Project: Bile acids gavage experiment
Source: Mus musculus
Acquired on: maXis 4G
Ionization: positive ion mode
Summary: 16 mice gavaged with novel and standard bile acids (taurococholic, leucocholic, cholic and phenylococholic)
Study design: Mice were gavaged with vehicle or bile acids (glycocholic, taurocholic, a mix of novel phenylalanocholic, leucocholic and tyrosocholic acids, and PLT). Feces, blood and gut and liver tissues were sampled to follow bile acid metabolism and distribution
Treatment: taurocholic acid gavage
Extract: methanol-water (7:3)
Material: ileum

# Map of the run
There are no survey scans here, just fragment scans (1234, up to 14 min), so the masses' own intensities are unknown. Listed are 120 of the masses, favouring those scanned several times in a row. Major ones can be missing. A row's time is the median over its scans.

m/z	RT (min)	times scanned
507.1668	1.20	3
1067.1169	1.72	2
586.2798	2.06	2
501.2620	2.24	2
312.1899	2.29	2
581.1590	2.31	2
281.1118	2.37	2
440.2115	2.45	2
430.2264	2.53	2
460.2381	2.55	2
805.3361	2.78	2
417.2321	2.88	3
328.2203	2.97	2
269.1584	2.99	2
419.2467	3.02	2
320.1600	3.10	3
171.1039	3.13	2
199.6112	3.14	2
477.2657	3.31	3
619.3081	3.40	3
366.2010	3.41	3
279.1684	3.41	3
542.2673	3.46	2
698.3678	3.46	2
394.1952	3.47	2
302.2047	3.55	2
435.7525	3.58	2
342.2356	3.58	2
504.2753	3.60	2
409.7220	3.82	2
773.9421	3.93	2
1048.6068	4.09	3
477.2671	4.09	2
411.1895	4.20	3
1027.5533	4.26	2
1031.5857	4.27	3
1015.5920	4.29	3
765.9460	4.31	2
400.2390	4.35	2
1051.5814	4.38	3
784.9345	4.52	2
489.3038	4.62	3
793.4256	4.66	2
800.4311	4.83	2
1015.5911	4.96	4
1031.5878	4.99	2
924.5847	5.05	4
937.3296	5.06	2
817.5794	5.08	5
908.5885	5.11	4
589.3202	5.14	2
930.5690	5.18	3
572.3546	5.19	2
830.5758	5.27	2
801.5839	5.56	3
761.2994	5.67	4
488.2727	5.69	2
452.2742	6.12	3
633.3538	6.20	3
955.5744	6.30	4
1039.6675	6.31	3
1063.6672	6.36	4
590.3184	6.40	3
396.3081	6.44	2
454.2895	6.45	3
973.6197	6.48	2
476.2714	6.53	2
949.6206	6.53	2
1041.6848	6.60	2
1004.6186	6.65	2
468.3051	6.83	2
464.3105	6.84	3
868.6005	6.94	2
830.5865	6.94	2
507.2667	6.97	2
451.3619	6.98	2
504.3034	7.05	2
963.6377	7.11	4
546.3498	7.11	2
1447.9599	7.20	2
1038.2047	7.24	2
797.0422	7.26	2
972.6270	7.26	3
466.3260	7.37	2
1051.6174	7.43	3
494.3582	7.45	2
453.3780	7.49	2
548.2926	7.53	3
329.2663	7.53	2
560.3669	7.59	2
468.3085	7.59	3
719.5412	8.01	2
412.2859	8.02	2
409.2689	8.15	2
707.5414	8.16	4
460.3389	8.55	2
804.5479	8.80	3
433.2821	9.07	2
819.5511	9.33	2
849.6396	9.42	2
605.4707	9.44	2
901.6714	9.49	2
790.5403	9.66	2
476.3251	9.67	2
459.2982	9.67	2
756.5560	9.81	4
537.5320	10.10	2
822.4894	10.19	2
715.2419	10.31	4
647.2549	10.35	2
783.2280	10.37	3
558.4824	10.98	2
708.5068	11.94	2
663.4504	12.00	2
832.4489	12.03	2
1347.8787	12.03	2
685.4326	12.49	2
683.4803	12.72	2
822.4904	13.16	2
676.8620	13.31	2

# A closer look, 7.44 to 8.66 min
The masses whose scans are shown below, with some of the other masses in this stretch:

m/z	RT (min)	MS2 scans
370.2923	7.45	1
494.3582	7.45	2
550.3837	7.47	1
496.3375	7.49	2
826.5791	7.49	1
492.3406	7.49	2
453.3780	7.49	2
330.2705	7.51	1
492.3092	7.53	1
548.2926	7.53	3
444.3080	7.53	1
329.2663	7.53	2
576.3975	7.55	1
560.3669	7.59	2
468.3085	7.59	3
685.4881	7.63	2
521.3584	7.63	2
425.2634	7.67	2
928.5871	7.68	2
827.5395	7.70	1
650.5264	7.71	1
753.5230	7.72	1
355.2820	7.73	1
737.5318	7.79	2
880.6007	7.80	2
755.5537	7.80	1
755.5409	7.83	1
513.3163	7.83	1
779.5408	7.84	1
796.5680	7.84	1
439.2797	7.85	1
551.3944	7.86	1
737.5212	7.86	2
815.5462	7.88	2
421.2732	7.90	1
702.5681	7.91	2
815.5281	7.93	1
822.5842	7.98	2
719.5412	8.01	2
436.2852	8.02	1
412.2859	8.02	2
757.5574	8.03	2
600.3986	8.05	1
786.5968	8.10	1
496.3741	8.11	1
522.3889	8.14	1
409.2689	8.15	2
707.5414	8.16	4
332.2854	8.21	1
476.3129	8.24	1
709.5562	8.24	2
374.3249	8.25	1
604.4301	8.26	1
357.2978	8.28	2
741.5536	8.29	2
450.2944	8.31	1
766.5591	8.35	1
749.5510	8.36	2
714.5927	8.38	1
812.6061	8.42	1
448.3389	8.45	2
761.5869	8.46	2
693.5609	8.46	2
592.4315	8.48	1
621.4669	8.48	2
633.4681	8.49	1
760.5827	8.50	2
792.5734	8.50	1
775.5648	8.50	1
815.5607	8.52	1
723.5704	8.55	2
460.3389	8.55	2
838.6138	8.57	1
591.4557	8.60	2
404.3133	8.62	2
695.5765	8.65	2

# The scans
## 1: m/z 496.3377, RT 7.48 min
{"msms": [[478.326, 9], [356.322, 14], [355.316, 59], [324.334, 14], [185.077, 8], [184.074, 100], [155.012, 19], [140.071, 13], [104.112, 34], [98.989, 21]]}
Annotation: The ion is C24H51NO7P+.

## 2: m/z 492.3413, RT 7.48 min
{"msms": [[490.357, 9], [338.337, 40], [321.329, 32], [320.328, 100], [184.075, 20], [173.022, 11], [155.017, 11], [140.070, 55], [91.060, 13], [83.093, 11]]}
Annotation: Ion formula probably C25H51NO6P+.

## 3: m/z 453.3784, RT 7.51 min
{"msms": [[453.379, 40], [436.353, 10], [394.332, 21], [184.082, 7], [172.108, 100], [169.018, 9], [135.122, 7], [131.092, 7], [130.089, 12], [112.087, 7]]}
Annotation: Fragments with one fitting formula: 172.108 C7H14N3O2+, 112.087 C5H10N3+. Candidate ion formulas, none certain: C25H49N4O3+ 0.25.

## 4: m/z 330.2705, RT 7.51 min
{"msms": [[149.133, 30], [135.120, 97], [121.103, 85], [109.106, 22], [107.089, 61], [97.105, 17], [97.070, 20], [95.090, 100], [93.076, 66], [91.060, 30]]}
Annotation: Ion formula probably C19H37O4+. What was isolated is the M+1 isotope of that ion.

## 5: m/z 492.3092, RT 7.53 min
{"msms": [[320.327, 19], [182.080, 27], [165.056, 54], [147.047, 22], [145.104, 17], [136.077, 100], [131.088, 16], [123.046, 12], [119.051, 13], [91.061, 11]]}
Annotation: The ion is C31H42NO4+. This scan alone may not settle the call. Much of the strong signal is not assigned to this ion.

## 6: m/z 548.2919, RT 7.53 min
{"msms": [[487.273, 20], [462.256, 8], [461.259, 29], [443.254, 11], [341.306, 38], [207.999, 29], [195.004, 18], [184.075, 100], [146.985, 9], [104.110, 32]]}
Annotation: Ion formula probably C24H48NNaO9P+. (p = 0.58).
Annotated peaks: 146.985 = C4H4O4P+; 195.004 = C3H9NaO6P+; 207.999 = C3H8NNaO6P+; 341.306 = C21H41O3+; 443.254 = C21H41NaO6P+

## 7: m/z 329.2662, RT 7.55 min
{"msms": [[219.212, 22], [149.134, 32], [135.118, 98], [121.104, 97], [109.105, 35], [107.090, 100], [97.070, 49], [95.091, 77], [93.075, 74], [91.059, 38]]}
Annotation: The ion is C19H37O4+. Much of the strong signal is not assigned to this ion.

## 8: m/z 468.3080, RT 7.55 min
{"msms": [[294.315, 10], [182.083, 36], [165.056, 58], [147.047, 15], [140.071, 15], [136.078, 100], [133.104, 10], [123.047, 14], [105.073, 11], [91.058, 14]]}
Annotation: The ion is C29H42NO4+. This scan alone may not settle the call. Much of the strong signal is not assigned to this ion.

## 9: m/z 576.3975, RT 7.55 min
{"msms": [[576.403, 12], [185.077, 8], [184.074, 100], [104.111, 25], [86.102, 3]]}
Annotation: Likely the lipid LPC 22:2 or its isomer PC O-22:2 (C30H58NO7P, [M+H]+). (p = 0.80).
Annotated peaks: 184.074 = C5H15NO4P+; 576.403 = precursor

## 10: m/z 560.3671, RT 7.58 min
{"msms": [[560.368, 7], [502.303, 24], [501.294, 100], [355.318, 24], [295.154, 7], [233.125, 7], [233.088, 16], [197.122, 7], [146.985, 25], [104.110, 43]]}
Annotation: The ion is C27H56NNaO7P+.

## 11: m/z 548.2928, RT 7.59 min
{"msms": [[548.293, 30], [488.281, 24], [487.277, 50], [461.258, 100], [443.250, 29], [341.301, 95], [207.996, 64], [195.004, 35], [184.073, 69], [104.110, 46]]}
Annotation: The ion is C24H48NNaO9P+.

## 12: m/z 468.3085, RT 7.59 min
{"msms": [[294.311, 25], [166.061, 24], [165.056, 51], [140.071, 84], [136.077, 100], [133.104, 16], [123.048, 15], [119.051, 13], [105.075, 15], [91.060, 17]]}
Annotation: The ion is C29H42NO4+. Much of the strong signal is not assigned to this ion.

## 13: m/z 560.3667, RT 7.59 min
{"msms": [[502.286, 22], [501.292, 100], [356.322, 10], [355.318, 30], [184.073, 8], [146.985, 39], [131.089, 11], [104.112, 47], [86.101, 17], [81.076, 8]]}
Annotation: The ion is C27H56NNaO7P+.

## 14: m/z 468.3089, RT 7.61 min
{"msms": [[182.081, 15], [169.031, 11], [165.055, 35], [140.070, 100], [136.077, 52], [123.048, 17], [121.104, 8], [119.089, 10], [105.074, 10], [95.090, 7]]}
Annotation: Likely the lipid FA 20:4 amide of tyrosine (C29H41NO4, [M+H]+). (p = 0.76).
Annotated peaks: 136.077 = C8H10NO+; 140.070 = C7H10NO2+; 165.055 = C9H9O3+; 182.081 = C9H12NO3+

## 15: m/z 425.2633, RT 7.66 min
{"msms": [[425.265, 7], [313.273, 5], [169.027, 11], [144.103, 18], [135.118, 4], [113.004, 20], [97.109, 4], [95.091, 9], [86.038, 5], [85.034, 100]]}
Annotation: Ion formula probably C20H42O7P+. This scan alone may not settle the call. Much of the strong signal is not assigned to this ion.

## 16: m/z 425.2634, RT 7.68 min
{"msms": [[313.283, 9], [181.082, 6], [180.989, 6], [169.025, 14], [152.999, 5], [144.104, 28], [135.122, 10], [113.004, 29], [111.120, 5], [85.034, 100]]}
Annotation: Ion formula probably C20H42O7P+. This scan alone may not settle the call. Much of the strong signal is not assigned to this ion.

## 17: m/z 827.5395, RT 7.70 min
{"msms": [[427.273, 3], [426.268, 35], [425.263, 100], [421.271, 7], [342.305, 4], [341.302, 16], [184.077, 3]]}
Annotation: Ion formula probably C50H76NaO8+. This scan alone may not settle the call.

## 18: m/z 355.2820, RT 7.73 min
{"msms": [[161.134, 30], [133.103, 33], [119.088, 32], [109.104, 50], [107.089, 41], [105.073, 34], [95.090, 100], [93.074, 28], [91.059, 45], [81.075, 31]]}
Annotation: The ion is C21H39O4+. This scan alone may not settle the call. Much of the strong signal is not assigned to this ion.

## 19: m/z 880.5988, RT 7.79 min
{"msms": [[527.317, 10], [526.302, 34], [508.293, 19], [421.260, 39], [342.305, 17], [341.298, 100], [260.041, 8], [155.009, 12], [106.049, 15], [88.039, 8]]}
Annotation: Ion formula probably C49H87NO10P+. (p = 0.64).
Annotated peaks: 88.039 = C3H6NO2+; 421.260 = C24H37O6+; 527.317 = C28H48O7P+

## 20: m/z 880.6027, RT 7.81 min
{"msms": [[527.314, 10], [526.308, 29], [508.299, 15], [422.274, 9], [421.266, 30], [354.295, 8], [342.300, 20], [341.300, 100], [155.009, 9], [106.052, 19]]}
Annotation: Ion formula probably C49H87NO10P+.

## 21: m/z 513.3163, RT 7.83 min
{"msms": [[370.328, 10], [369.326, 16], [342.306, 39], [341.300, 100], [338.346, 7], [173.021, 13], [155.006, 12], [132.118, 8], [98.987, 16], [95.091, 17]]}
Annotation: The ion is C24H50O9P+.

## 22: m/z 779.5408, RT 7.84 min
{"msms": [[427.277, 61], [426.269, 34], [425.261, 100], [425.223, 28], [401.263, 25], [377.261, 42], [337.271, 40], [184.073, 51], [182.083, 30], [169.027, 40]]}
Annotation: No confident match or formula.

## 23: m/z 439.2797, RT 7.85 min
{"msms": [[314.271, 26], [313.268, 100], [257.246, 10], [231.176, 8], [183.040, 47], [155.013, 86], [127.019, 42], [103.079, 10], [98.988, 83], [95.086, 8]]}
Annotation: Ion formula probably C21H44O7P+. This scan alone may not settle the call.

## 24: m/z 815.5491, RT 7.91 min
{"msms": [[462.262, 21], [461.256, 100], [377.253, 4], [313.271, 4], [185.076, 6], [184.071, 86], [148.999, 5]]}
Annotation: Ion formula probably C43H80N2O10P+. (p = 0.79).
Annotated peaks: 461.256 = C22H40NO7P+•; 462.262 = C22H41NO7P+

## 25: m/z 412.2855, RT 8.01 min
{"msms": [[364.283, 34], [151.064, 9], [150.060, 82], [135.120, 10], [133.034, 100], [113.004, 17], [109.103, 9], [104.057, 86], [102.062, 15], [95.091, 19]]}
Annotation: Ion C23H42NO3S+, likely [M+H]+ of C23H41NO3S; structure open. Much of the strong signal is not assigned to this ion.

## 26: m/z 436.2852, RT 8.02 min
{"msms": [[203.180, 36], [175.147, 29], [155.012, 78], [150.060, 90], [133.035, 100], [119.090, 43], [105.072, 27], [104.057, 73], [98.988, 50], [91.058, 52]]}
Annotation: Ion C25H42NO3S+, likely [M+H]+ of C25H41NO3S; structure open. Much of the strong signal is not assigned to this ion.

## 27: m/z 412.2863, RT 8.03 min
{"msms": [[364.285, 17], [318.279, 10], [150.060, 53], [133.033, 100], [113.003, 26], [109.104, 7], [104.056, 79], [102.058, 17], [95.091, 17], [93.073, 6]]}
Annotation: Ion C23H42NO3S+, likely [M+H]+ of C23H41NO3S; structure open. Much of the strong signal is not assigned to this ion.

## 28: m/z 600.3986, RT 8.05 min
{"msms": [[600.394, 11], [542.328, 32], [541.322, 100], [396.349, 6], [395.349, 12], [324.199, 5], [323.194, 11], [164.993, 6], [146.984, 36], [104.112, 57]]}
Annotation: The ion is C30H60NNaO7P+.

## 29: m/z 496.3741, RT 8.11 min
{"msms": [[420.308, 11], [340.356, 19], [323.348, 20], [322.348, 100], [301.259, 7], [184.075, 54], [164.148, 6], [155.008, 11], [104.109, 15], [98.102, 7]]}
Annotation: Ion formula probably C25H55NO6P+. This scan alone may not settle the call.

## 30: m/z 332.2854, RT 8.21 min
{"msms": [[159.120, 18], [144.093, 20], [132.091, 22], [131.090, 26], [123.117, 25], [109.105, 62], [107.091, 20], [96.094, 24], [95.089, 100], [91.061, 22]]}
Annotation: The ion is C19H39O4+. What was isolated is the M+1 isotope of that ion.

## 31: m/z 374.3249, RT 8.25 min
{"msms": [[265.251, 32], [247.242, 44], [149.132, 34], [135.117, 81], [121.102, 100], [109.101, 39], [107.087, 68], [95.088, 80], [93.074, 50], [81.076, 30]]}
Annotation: Likely the lipid MG 18:1 (C21H40O4, [M+NH4]+).

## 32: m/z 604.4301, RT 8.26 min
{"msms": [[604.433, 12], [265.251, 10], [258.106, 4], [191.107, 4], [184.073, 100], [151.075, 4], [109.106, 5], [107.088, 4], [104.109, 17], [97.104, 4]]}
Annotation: Lipid: LPC 24:2 (C32H62NO7P, [M+H]+).
Annotated peaks: 151.075 = C9H11O2+; 604.433 = precursor

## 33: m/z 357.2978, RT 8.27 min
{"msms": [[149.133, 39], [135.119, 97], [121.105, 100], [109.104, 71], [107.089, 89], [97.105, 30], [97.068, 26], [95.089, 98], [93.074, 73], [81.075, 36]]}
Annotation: Elutes with scan 31, and together they fit one molecule, C21H40O4, as [M+NH4]+ there and [M+H]+ here. The ion is then C21H41O4+.

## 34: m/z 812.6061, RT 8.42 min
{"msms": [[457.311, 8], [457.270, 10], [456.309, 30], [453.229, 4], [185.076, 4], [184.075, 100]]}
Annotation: Tentatively the lipid PC 38:4 (C46H84NO8P, [M+H]+). What was isolated is the M+2 isotope of that ion. (p = 0.59)

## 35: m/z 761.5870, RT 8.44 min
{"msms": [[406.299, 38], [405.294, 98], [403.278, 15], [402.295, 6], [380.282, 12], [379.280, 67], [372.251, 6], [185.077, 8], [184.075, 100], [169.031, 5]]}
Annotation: Tentatively the lipid PC 34:1 (C42H82NO8P, [M+H]+). What was isolated is the M+1 isotope of that ion. (p = 0.50)

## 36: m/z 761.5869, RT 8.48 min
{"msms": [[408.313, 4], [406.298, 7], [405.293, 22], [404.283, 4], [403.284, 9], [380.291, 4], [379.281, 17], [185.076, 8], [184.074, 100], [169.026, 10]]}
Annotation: Tentatively the lipid PC 34:1 (C42H82NO8P, [M+H]+). What was isolated is the M+1 isotope of that ion. (p = 0.51)

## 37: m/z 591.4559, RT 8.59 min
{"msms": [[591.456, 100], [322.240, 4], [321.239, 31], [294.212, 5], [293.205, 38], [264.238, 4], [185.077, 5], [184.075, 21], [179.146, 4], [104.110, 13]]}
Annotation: No confident match or formula.

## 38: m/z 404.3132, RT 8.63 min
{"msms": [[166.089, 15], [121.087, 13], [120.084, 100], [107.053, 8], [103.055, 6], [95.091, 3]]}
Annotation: The ion is C25H42NO3+. This scan alone may not settle the call. Much of the strong signal is not assigned to this ion.

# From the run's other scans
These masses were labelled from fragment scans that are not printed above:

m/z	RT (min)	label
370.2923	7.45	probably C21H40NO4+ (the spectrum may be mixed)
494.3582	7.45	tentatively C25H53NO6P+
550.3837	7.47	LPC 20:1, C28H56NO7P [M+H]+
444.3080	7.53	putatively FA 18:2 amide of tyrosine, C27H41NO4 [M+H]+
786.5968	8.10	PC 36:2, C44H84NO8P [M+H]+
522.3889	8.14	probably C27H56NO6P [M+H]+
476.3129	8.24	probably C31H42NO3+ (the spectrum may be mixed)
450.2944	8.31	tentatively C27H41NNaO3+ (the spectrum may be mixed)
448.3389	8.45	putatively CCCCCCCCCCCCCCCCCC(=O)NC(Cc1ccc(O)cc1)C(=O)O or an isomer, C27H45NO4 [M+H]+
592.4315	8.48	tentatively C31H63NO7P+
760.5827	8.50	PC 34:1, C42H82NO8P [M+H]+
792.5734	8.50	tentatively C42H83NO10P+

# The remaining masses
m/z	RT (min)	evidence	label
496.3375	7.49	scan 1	probably C24H51NO7P+
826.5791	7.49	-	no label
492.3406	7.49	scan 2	tentatively C25H51NO6P+
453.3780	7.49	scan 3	no label
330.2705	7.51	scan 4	perhaps an isotope peak of C19H37O4+
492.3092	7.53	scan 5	probably C31H42NO4+ (the spectrum may be mixed)
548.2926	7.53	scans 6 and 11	tentatively C24H48NNaO9P+
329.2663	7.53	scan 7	probably C19H37O4+ (the spectrum may be mixed)
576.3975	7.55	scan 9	likely LPC 22:2 or its isomer PC O-22:2, C30H58NO7P [M+H]+
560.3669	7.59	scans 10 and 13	probably C27H56NNaO7P+
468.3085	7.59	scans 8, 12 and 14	likely FA 20:4 amide of tyrosine, C29H41NO4 [M+H]+
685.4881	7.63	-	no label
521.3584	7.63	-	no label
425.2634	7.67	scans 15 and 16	tentatively C20H42O7P+ (the spectrum may be mixed)
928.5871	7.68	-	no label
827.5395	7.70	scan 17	tentatively C50H76NaO8+
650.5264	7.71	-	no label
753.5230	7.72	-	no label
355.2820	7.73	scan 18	probably C21H39O4+ (the spectrum may be mixed)
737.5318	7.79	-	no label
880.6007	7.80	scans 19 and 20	tentatively C49H87NO10P+
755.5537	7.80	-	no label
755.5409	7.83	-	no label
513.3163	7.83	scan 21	probably C24H50O9P+
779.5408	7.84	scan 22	no label
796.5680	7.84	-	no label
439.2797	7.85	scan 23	tentatively C21H44O7P+
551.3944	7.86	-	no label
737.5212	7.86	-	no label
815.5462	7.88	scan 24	tentatively C43H80N2O10P+
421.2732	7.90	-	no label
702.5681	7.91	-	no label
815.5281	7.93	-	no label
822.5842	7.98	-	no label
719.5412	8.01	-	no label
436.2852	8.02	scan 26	probably C25H41NO3S [M+H]+ (the spectrum may be mixed)
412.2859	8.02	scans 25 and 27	probably C23H41NO3S [M+H]+ (the spectrum may be mixed)
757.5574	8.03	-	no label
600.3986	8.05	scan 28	probably C30H60NNaO7P+
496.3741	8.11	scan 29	tentatively C25H55NO6P+
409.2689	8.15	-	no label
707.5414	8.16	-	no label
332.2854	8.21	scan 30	perhaps an isotope peak of C19H39O4+
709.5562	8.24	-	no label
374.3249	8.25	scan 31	likely MG 18:1, C21H40O4 [M+NH4]+
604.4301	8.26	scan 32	LPC 24:2, C32H62NO7P [M+H]+
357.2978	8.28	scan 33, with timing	probably [M+H]+ of the molecule that gives 374.3249 (likely MG 18:1)
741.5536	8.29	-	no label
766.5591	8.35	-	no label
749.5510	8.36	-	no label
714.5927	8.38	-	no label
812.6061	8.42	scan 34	perhaps an isotope peak of C46H85NO8P+
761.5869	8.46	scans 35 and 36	perhaps an isotope peak of C42H83NO8P+
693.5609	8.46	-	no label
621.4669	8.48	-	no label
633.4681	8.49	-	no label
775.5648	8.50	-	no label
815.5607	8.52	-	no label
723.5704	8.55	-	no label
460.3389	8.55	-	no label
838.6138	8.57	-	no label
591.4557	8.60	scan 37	no label
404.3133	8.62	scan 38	probably C25H42NO3+ (the spectrum may be mixed)
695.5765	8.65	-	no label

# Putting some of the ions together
- At 8.25 min, 2 masses probably come from one molecule, likely MG 18:1 (C21H40O4): 374.3249 [M+NH4]+ and 357.2978 [M+H]+.